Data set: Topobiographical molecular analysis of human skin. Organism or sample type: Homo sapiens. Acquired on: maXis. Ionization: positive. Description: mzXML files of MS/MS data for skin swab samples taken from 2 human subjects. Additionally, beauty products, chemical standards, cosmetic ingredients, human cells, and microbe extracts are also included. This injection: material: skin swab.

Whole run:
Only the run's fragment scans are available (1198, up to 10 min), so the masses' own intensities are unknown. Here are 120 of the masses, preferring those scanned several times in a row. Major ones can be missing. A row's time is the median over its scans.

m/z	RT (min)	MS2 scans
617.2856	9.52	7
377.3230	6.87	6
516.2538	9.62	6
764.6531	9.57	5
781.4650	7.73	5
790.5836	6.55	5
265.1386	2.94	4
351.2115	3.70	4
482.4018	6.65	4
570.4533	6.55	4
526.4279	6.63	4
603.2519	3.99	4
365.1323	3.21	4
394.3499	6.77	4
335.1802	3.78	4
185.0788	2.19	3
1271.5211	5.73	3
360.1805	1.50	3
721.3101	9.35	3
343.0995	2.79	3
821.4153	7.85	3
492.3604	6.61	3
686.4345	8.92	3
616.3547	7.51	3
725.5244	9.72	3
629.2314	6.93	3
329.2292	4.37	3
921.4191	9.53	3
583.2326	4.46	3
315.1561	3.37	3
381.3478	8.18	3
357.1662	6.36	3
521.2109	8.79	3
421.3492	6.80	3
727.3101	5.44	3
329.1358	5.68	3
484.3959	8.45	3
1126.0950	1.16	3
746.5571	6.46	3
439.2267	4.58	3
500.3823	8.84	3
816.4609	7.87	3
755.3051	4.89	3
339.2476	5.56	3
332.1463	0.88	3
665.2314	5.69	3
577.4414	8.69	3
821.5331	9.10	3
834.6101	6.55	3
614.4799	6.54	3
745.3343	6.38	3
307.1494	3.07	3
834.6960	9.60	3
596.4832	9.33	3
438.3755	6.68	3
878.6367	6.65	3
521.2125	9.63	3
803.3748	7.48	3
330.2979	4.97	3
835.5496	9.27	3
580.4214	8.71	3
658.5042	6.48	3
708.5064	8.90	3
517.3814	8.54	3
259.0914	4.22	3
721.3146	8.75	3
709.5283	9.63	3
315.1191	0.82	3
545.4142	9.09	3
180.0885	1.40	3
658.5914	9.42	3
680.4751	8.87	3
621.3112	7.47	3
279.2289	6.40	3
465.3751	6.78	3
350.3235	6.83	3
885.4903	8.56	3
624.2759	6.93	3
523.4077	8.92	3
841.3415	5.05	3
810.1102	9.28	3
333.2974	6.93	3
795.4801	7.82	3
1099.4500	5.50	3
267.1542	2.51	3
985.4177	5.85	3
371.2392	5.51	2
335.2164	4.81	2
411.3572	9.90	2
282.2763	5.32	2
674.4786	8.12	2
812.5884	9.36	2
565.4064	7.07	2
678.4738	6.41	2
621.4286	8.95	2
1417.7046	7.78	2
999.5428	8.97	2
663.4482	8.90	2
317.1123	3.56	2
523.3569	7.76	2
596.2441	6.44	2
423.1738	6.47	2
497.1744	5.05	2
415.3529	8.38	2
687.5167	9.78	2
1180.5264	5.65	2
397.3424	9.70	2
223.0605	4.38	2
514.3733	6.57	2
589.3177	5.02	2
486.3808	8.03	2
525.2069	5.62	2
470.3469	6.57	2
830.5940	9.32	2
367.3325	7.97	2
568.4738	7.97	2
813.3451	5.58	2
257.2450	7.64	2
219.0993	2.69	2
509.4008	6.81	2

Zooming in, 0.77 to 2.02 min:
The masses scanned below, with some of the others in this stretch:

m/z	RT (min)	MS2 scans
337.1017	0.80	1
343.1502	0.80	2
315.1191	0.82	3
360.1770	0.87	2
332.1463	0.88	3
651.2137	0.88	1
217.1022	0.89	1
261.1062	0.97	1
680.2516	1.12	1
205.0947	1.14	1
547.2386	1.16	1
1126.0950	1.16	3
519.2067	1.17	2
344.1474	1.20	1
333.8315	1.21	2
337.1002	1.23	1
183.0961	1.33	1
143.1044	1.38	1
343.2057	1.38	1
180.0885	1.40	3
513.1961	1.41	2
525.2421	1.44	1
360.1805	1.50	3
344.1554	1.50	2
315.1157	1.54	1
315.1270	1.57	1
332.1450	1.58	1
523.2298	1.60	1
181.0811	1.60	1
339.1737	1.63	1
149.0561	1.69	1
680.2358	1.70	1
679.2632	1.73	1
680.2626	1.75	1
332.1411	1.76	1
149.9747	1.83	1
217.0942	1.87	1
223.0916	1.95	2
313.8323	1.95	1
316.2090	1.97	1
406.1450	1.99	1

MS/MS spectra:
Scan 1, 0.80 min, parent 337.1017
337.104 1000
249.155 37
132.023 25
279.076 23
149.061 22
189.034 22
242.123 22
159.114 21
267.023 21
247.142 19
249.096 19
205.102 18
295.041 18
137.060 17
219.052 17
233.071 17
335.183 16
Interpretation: Composition C18H18NaO5+; not identified further. Another ion of the same compound would help confirm this.

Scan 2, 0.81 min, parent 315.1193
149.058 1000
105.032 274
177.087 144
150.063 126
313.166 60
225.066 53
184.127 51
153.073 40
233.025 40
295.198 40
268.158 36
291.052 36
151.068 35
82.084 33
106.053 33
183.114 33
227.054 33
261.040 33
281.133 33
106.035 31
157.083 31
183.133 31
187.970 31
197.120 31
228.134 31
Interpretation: [M+H]+ of C18H18O5, probably Diethylene glycol dibenzoate, O=C(OCCOCCOC(=O)c1ccccc1)c1ccccc1. This scan alone may not settle the call.
Candidates for C18H18O5 [M+H]+, with the chance of each: Diethylene glycol dibenzoate, O=C(OCCOCCOC(=O)c1ccccc1)c1ccccc1: 0.78 | something else: 0.22
Peak formulas, by exact mass: 105.032 = C7H5O+ benzoyl | 149.058 = C9H9O2+ (*CCOC(=O)c1ccccc1)

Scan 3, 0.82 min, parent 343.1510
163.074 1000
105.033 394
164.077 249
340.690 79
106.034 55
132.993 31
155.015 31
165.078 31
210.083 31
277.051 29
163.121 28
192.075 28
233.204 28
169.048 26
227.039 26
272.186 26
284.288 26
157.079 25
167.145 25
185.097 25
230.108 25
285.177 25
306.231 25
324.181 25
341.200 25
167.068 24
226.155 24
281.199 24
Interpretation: Tentatively Di(propylene glycol) dibenzoate, CC(COCC(C)OC(=O)c1ccccc1)OC(=O)c1ccccc1 (C20H22O5, [M+H]+). This scan alone may not settle the call.
Candidates for C20H22O5 [M+H]+, with the chance of each: Di(propylene glycol) dibenzoate, CC(COCC(C)OC(=O)c1ccccc1)OC(=O)c1ccccc1: 0.52 | 2-(2-benzoyloxypropoxy)propyl benzoate, CC(COC(=O)c1ccccc1)OCC(C)OC(=O)c1ccccc1: 0.16 | 3-(3-benzoyloxypropoxy)propyl benzoate, O=C(OCCCOCCCOC(=O)c1ccccc1)c1ccccc1: 0.05 | 2-(1-benzoyloxypropan-2-yloxy)propyl benzoate, CC(COC(=O)c1ccccc1)OC(C)COC(=O)c1ccccc1: 0.05 | something else: 0.22
Peak formulas, by exact mass: 105.033 = C7H5O+ | 163.074 = C10H11O2+

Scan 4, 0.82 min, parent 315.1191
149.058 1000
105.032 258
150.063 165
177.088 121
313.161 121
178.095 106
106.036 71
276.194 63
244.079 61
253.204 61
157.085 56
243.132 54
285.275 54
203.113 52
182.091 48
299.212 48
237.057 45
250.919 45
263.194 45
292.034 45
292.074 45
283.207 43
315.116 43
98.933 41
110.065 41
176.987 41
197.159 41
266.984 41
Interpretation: [M+H]+ of C18H18O5; a weak lead is Diethylene glycol dibenzoate, O=C(OCCOCCOC(=O)c1ccccc1)c1ccccc1 or something close to it. This scan alone may not settle the call.
Candidates for C18H18O5 [M+H]+, with the chance of each: Diethylene glycol dibenzoate, O=C(OCCOCCOC(=O)c1ccccc1)c1ccccc1: 0.33 | something else: 0.67
Peak formulas, by exact mass: 105.032 = C7H5O+ | 149.058 = C9H9O2+ | 157.085 = C8H13O3+ | 177.088 = C11H13O2+

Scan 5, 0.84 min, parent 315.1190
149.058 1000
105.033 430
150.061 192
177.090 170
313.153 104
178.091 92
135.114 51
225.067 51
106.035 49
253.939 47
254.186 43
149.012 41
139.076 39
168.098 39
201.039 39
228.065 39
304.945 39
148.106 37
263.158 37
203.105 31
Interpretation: [M+H]+ of C18H18O5, probably Diethylene glycol dibenzoate, O=C(OCCOCCOC(=O)c1ccccc1)c1ccccc1. Class: Benzene and substituted derivatives.
Candidates for C18H18O5 [M+H]+, with the chance of each: Diethylene glycol dibenzoate, O=C(OCCOCCOC(=O)c1ccccc1)c1ccccc1: 0.86 | something else: 0.14
Peak formulas, by exact mass: 105.033 = C7H5O+ benzoyl | 149.058 = C9H9O2+ (*CCOC(=O)c1ccccc1) | 177.090 = C11H13O2+

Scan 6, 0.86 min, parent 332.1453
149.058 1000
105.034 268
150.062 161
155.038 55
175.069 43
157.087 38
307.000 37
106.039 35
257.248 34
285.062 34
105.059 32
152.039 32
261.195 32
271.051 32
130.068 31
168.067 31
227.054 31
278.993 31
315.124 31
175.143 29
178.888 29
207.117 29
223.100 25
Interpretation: Appears at about the same time as scan 2, and together they fit one molecule, C18H18O5, as [M+H]+ there and [M+NH4]+ here. [M+NH4]+ of C18H18O5; a weak lead is Diethylene glycol dibenzoate, O=C(OCCOCCOC(=O)c1ccccc1)c1ccccc1 or something close to it.
Candidates for C18H18O5 [M+NH4]+, with the chance of each: Diethylene glycol dibenzoate, O=C(OCCOCCOC(=O)c1ccccc1)c1ccccc1: 0.45 | something else: 0.55
Peak formulas, by exact mass: 105.034 = C7H5O+ | 149.058 = C9H9O2+

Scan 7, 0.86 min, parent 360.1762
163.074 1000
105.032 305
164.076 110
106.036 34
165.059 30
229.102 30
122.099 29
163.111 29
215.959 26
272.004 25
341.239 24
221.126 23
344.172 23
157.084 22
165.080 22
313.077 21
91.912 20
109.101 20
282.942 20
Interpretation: [M+NH4]+ of C20H22O5; probably Di(propylene glycol) dibenzoate, CC(COCC(C)OC(=O)c1ccccc1)OC(=O)c1ccccc1 or a near isomer. Class: Benzene and substituted derivatives.
Candidates for C20H22O5 [M+NH4]+, with the chance of each: Di(propylene glycol) dibenzoate, CC(COCC(C)OC(=O)c1ccccc1)OC(=O)c1ccccc1: 0.31 | 2-(2-benzoyloxypropoxy)propyl benzoate, CC(COC(=O)c1ccccc1)OCC(C)OC(=O)c1ccccc1: 0.14 | 2-(1-benzoyloxypropan-2-yloxy)propyl benzoate, CC(COC(=O)c1ccccc1)OC(C)COC(=O)c1ccccc1: 0.06 | 3-(3-benzoyloxypropoxy)propyl benzoate, O=C(OCCCOCCCOC(=O)c1ccccc1)c1ccccc1: 0.04 | something else: 0.45
Peak formulas, by exact mass: 105.032 = C7H5O+ | 163.074 = C10H11O2+

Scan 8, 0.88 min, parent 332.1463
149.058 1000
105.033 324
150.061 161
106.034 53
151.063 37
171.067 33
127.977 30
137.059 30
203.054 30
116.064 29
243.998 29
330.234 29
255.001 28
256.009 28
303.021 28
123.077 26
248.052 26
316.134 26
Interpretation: Elutes with scan 2, and together they fit one molecule, C18H18O5, as [M+H]+ there and [M+NH4]+ here. Tentatively Diethylene glycol dibenzoate, O=C(OCCOCCOC(=O)c1ccccc1)c1ccccc1 (C18H18O5, [M+NH4]+).
Candidates for C18H18O5 [M+NH4]+, with the chance of each: Diethylene glycol dibenzoate, O=C(OCCOCCOC(=O)c1ccccc1)c1ccccc1: 0.52 | something else: 0.48
Peak formulas, by exact mass: 105.033 = C7H5O+ | 149.058 = C9H9O2+

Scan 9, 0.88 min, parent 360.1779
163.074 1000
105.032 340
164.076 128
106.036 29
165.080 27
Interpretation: [M+NH4]+ of C20H22O5; probably Di(propylene glycol) dibenzoate, CC(COCC(C)OC(=O)c1ccccc1)OC(=O)c1ccccc1 or a near isomer. Class: Benzene and substituted derivatives.
Candidates for C20H22O5 [M+NH4]+, with the chance of each: Di(propylene glycol) dibenzoate, CC(COCC(C)OC(=O)c1ccccc1)OC(=O)c1ccccc1: 0.31 | 2-(2-benzoyloxypropoxy)propyl benzoate, CC(COC(=O)c1ccccc1)OCC(C)OC(=O)c1ccccc1: 0.14 | 2-(1-benzoyloxypropan-2-yloxy)propyl benzoate, CC(COC(=O)c1ccccc1)OC(C)COC(=O)c1ccccc1: 0.06 | 3-(3-benzoyloxypropoxy)propyl benzoate, O=C(OCCCOCCCOC(=O)c1ccccc1)c1ccccc1: 0.04 | something else: 0.45
Peak formulas, by exact mass: 105.032 = C7H5O+ | 163.074 = C10H11O2+

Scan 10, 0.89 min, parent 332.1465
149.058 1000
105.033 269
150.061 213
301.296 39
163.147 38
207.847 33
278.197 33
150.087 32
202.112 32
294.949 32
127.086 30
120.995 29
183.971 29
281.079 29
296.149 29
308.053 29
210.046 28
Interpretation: Comes out with scan 2, and together they fit one molecule, C18H18O5, as [M+H]+ there and [M+NH4]+ here. [M+NH4]+ of C18H18O5, probably Diethylene glycol dibenzoate, O=C(OCCOCCOC(=O)c1ccccc1)c1ccccc1. Class: Benzene and substituted derivatives. This scan alone may not settle the call.
Candidates for C18H18O5 [M+NH4]+, with the chance of each: Diethylene glycol dibenzoate, O=C(OCCOCCOC(=O)c1ccccc1)c1ccccc1: 0.84 | something else: 0.16
Peak formulas, by exact mass: 105.033 = C7H5O+ benzoyl | 149.058 = C9H9O2+ (*CCOC(=O)c1ccccc1)

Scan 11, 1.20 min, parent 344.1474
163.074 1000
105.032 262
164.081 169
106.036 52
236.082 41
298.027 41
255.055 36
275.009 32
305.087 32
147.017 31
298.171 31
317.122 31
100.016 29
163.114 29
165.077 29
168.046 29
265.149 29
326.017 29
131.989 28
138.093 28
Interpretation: Ion formula probably C19H22NO5+. This scan alone may not settle the call.
Peak formulas, by exact mass: 105.032 = C7H5O+ | 163.074 = C10H11O2+

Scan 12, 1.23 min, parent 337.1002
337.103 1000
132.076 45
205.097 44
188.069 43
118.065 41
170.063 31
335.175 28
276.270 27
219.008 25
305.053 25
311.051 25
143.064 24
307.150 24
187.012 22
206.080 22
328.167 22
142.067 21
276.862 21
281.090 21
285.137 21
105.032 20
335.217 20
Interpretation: Ion formula probably C15H17N2O7+. This scan alone may not settle the call.
Peak formulas, by exact mass: 105.032 = C7H5O+ | 118.065 = C8H8N+ | 188.069 = C11H10NO2+ | 205.097 = C11H13N2O2+ | 206.080 = C11H12NO3+ | 337.103 = C15H17N2O7+ (precursor)

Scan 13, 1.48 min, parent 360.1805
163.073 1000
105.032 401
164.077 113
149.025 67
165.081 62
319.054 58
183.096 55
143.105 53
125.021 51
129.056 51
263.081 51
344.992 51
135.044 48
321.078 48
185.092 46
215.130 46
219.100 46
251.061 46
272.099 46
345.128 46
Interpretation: [M+NH4]+ of C20H22O5; a weak lead is Di(propylene glycol) dibenzoate, CC(COCC(C)OC(=O)c1ccccc1)OC(=O)c1ccccc1 or something close to it. This scan alone may not settle the call.
Candidates for C20H22O5 [M+NH4]+, with the chance of each: Di(propylene glycol) dibenzoate, CC(COCC(C)OC(=O)c1ccccc1)OC(=O)c1ccccc1: 0.23 | 2-(2-benzoyloxypropoxy)propyl benzoate, CC(COC(=O)c1ccccc1)OCC(C)OC(=O)c1ccccc1: 0.08 | 2-(1-benzoyloxypropan-2-yloxy)propyl benzoate, CC(COC(=O)c1ccccc1)OC(C)COC(=O)c1ccccc1: 0.07 | 3-(3-benzoyloxypropoxy)propyl benzoate, O=C(OCCCOCCCOC(=O)c1ccccc1)c1ccccc1: 0.06 | something else: 0.56
Peak formulas, by exact mass: 105.032 = C7H5O+ | 125.021 = C6H5O3+ | 135.044 = C8H7O2+ | 143.105 = C8H15O2+ | 163.073 = C10H11O2+ | 219.100 = C13H15O3+

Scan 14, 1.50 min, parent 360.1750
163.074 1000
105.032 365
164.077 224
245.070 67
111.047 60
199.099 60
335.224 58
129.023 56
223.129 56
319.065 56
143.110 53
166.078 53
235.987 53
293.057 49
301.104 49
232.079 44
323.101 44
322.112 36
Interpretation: [M+NH4]+ of C20H22O5; probably Di(propylene glycol) dibenzoate, CC(COCC(C)OC(=O)c1ccccc1)OC(=O)c1ccccc1 or a near isomer. Class: Benzene and substituted derivatives.
Candidates for C20H22O5 [M+NH4]+, with the chance of each: Di(propylene glycol) dibenzoate, CC(COCC(C)OC(=O)c1ccccc1)OC(=O)c1ccccc1: 0.30 | 2-(2-benzoyloxypropoxy)propyl benzoate, CC(COC(=O)c1ccccc1)OCC(C)OC(=O)c1ccccc1: 0.14 | 2-(1-benzoyloxypropan-2-yloxy)propyl benzoate, CC(COC(=O)c1ccccc1)OC(C)COC(=O)c1ccccc1: 0.06 | 3-(3-benzoyloxypropoxy)propyl benzoate, O=C(OCCCOCCCOC(=O)c1ccccc1)c1ccccc1: 0.04 | something else: 0.46
Peak formulas, by exact mass: 105.032 = C7H5O+ | 163.074 = C10H11O2+ | 223.129 = C13H19O3+ | 301.104 = C17H17O5+

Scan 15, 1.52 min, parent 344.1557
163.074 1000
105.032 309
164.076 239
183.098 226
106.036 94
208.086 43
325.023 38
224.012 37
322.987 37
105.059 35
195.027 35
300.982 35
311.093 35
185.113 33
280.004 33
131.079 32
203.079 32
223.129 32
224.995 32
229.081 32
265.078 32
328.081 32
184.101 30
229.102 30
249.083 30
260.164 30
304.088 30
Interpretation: [M+H]+ of C20H22O5; a weak lead is Di(propylene glycol) dibenzoate, CC(COCC(C)OC(=O)c1ccccc1)OC(=O)c1ccccc1 or something close to it. The selected precursor is its M+1 isotope peak.

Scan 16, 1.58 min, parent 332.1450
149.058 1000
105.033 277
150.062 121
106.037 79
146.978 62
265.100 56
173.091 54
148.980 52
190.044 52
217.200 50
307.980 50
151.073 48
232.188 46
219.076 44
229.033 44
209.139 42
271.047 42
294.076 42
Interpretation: [M+NH4]+ of C18H18O5; a weak lead is Diethylene glycol dibenzoate, O=C(OCCOCCOC(=O)c1ccccc1)c1ccccc1 or something close to it.
Candidates for C18H18O5 [M+NH4]+, with the chance of each: Diethylene glycol dibenzoate, O=C(OCCOCCOC(=O)c1ccccc1)c1ccccc1: 0.44 | something else: 0.56
Peak formulas, by exact mass: 105.033 = C7H5O+ | 149.058 = C9H9O2+ | 151.073 = C9H11O2+

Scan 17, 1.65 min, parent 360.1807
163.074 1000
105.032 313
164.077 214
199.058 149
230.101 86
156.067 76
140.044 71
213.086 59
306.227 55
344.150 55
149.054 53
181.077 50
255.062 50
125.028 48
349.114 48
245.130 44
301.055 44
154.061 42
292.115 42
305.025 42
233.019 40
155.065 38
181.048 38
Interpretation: [M+NH4]+ of C20H22O5; probably Di(propylene glycol) dibenzoate, CC(COCC(C)OC(=O)c1ccccc1)OC(=O)c1ccccc1 or a near isomer. Class: Benzene and substituted derivatives.
Candidates for C20H22O5 [M+NH4]+, with the chance of each: Di(propylene glycol) dibenzoate, CC(COCC(C)OC(=O)c1ccccc1)OC(=O)c1ccccc1: 0.29 | 2-(2-benzoyloxypropoxy)propyl benzoate, CC(COC(=O)c1ccccc1)OCC(C)OC(=O)c1ccccc1: 0.14 | 2-(1-benzoyloxypropan-2-yloxy)propyl benzoate, CC(COC(=O)c1ccccc1)OC(C)COC(=O)c1ccccc1: 0.06 | 3-(3-benzoyloxypropoxy)propyl benzoate, O=C(OCCCOCCCOC(=O)c1ccccc1)c1ccccc1: 0.04 | something else: 0.47
Peak formulas, by exact mass: 105.032 = C7H5O+ | 163.074 = C10H11O2+ | 199.058 = C9H11O5+ | 230.101 = C10H16NO5+ | 245.130 = C19H17+ | 292.115 = C15H18NO5+ | 344.150 = C19H22NO5+

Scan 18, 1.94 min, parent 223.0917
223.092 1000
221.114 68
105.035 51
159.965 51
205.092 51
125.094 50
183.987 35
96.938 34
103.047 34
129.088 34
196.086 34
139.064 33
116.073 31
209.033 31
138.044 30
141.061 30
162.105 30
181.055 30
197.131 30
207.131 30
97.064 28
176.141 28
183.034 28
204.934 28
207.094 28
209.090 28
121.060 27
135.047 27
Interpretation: Ion formula probably C10H16NaO4+. Another ion of the same compound would help confirm this.

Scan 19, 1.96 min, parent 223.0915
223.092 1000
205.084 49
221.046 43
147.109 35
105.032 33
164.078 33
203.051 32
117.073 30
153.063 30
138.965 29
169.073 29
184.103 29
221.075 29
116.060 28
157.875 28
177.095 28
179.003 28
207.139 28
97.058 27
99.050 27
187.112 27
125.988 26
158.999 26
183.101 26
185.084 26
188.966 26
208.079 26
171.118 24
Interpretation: Ion formula probably C10H16NaO4+. Another ion of the same compound would help confirm this.

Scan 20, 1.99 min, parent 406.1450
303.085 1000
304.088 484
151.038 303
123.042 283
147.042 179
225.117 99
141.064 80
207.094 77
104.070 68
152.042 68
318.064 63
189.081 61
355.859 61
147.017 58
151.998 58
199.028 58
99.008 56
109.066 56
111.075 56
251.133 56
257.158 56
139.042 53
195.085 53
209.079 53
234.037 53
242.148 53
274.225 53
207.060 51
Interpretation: Ion formula probably C20H24NO8+. This scan alone may not settle the call.
Peak formulas, by exact mass: 99.008 = C4H3O3+ | 104.070 = C4H10NO2+ | 109.066 = C7H9O+ | 123.042 = C7H7O2+ | 147.042 = C9H7O2+ | 151.038 = C8H7O3+ | 195.085 = C7H15O6+ | 209.079 = C11H13O4+ | 234.037 = C11H8NO5+ | 303.085 = C16H15O6+

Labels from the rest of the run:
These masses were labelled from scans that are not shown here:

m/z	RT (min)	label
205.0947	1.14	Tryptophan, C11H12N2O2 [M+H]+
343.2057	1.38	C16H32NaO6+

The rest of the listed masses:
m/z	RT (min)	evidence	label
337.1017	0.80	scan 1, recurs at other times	probably C18H18NaO5+ (perhaps background, or a peak's tail)
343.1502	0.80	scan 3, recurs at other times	tentatively Di(propylene glycol) dibenzoate, C20H22O5 [M+H]+, usually a lab contaminant (perhaps background, or a peak's tail)
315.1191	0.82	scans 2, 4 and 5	likely Diethylene glycol dibenzoate, C18H18O5 [M+H]+, usually a lab contaminant
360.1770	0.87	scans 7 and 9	likely Di(propylene glycol) dibenzoate or an isomer, C20H22O5 [M+NH4]+, usually a lab contaminant
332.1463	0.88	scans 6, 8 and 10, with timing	probably [M+NH4]+ of the molecule that gives 315.1191 (likely Diethylene glycol dibenzoate), usually a lab contaminant
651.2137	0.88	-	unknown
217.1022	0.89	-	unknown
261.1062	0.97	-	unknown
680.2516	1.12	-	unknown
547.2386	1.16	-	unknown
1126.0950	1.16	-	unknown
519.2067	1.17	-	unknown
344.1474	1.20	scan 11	tentatively C19H22NO5+
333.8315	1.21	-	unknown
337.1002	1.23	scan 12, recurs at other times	tentatively C15H17N2O7+ (perhaps background, or a peak's tail)
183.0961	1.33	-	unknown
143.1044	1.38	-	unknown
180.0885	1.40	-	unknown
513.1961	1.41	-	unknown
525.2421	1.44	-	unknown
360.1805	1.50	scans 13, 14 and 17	likely Di(propylene glycol) dibenzoate or an isomer, C20H22O5 [M+NH4]+, usually a lab contaminant
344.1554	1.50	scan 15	perhaps an isotope peak of C20H23O5+
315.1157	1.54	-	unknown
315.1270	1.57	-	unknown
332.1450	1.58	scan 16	tentatively Diethylene glycol dibenzoate or an isomer, C18H18O5 [M+NH4]+, usually a lab contaminant
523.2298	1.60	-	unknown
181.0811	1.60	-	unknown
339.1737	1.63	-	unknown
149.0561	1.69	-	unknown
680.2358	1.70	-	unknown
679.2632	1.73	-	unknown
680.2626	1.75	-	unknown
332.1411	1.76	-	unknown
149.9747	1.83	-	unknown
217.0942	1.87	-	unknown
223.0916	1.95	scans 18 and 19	tentatively C10H16NaO4+
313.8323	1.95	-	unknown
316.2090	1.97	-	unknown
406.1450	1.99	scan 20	tentatively C20H24NO8+

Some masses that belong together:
- At 0.82 min, 2 masses probably come from one molecule, likely Diethylene glycol dibenzoate (C18H18O5), usually a lab contaminant: 315.1191 [M+H]+ and 332.1463 [M+NH4]+.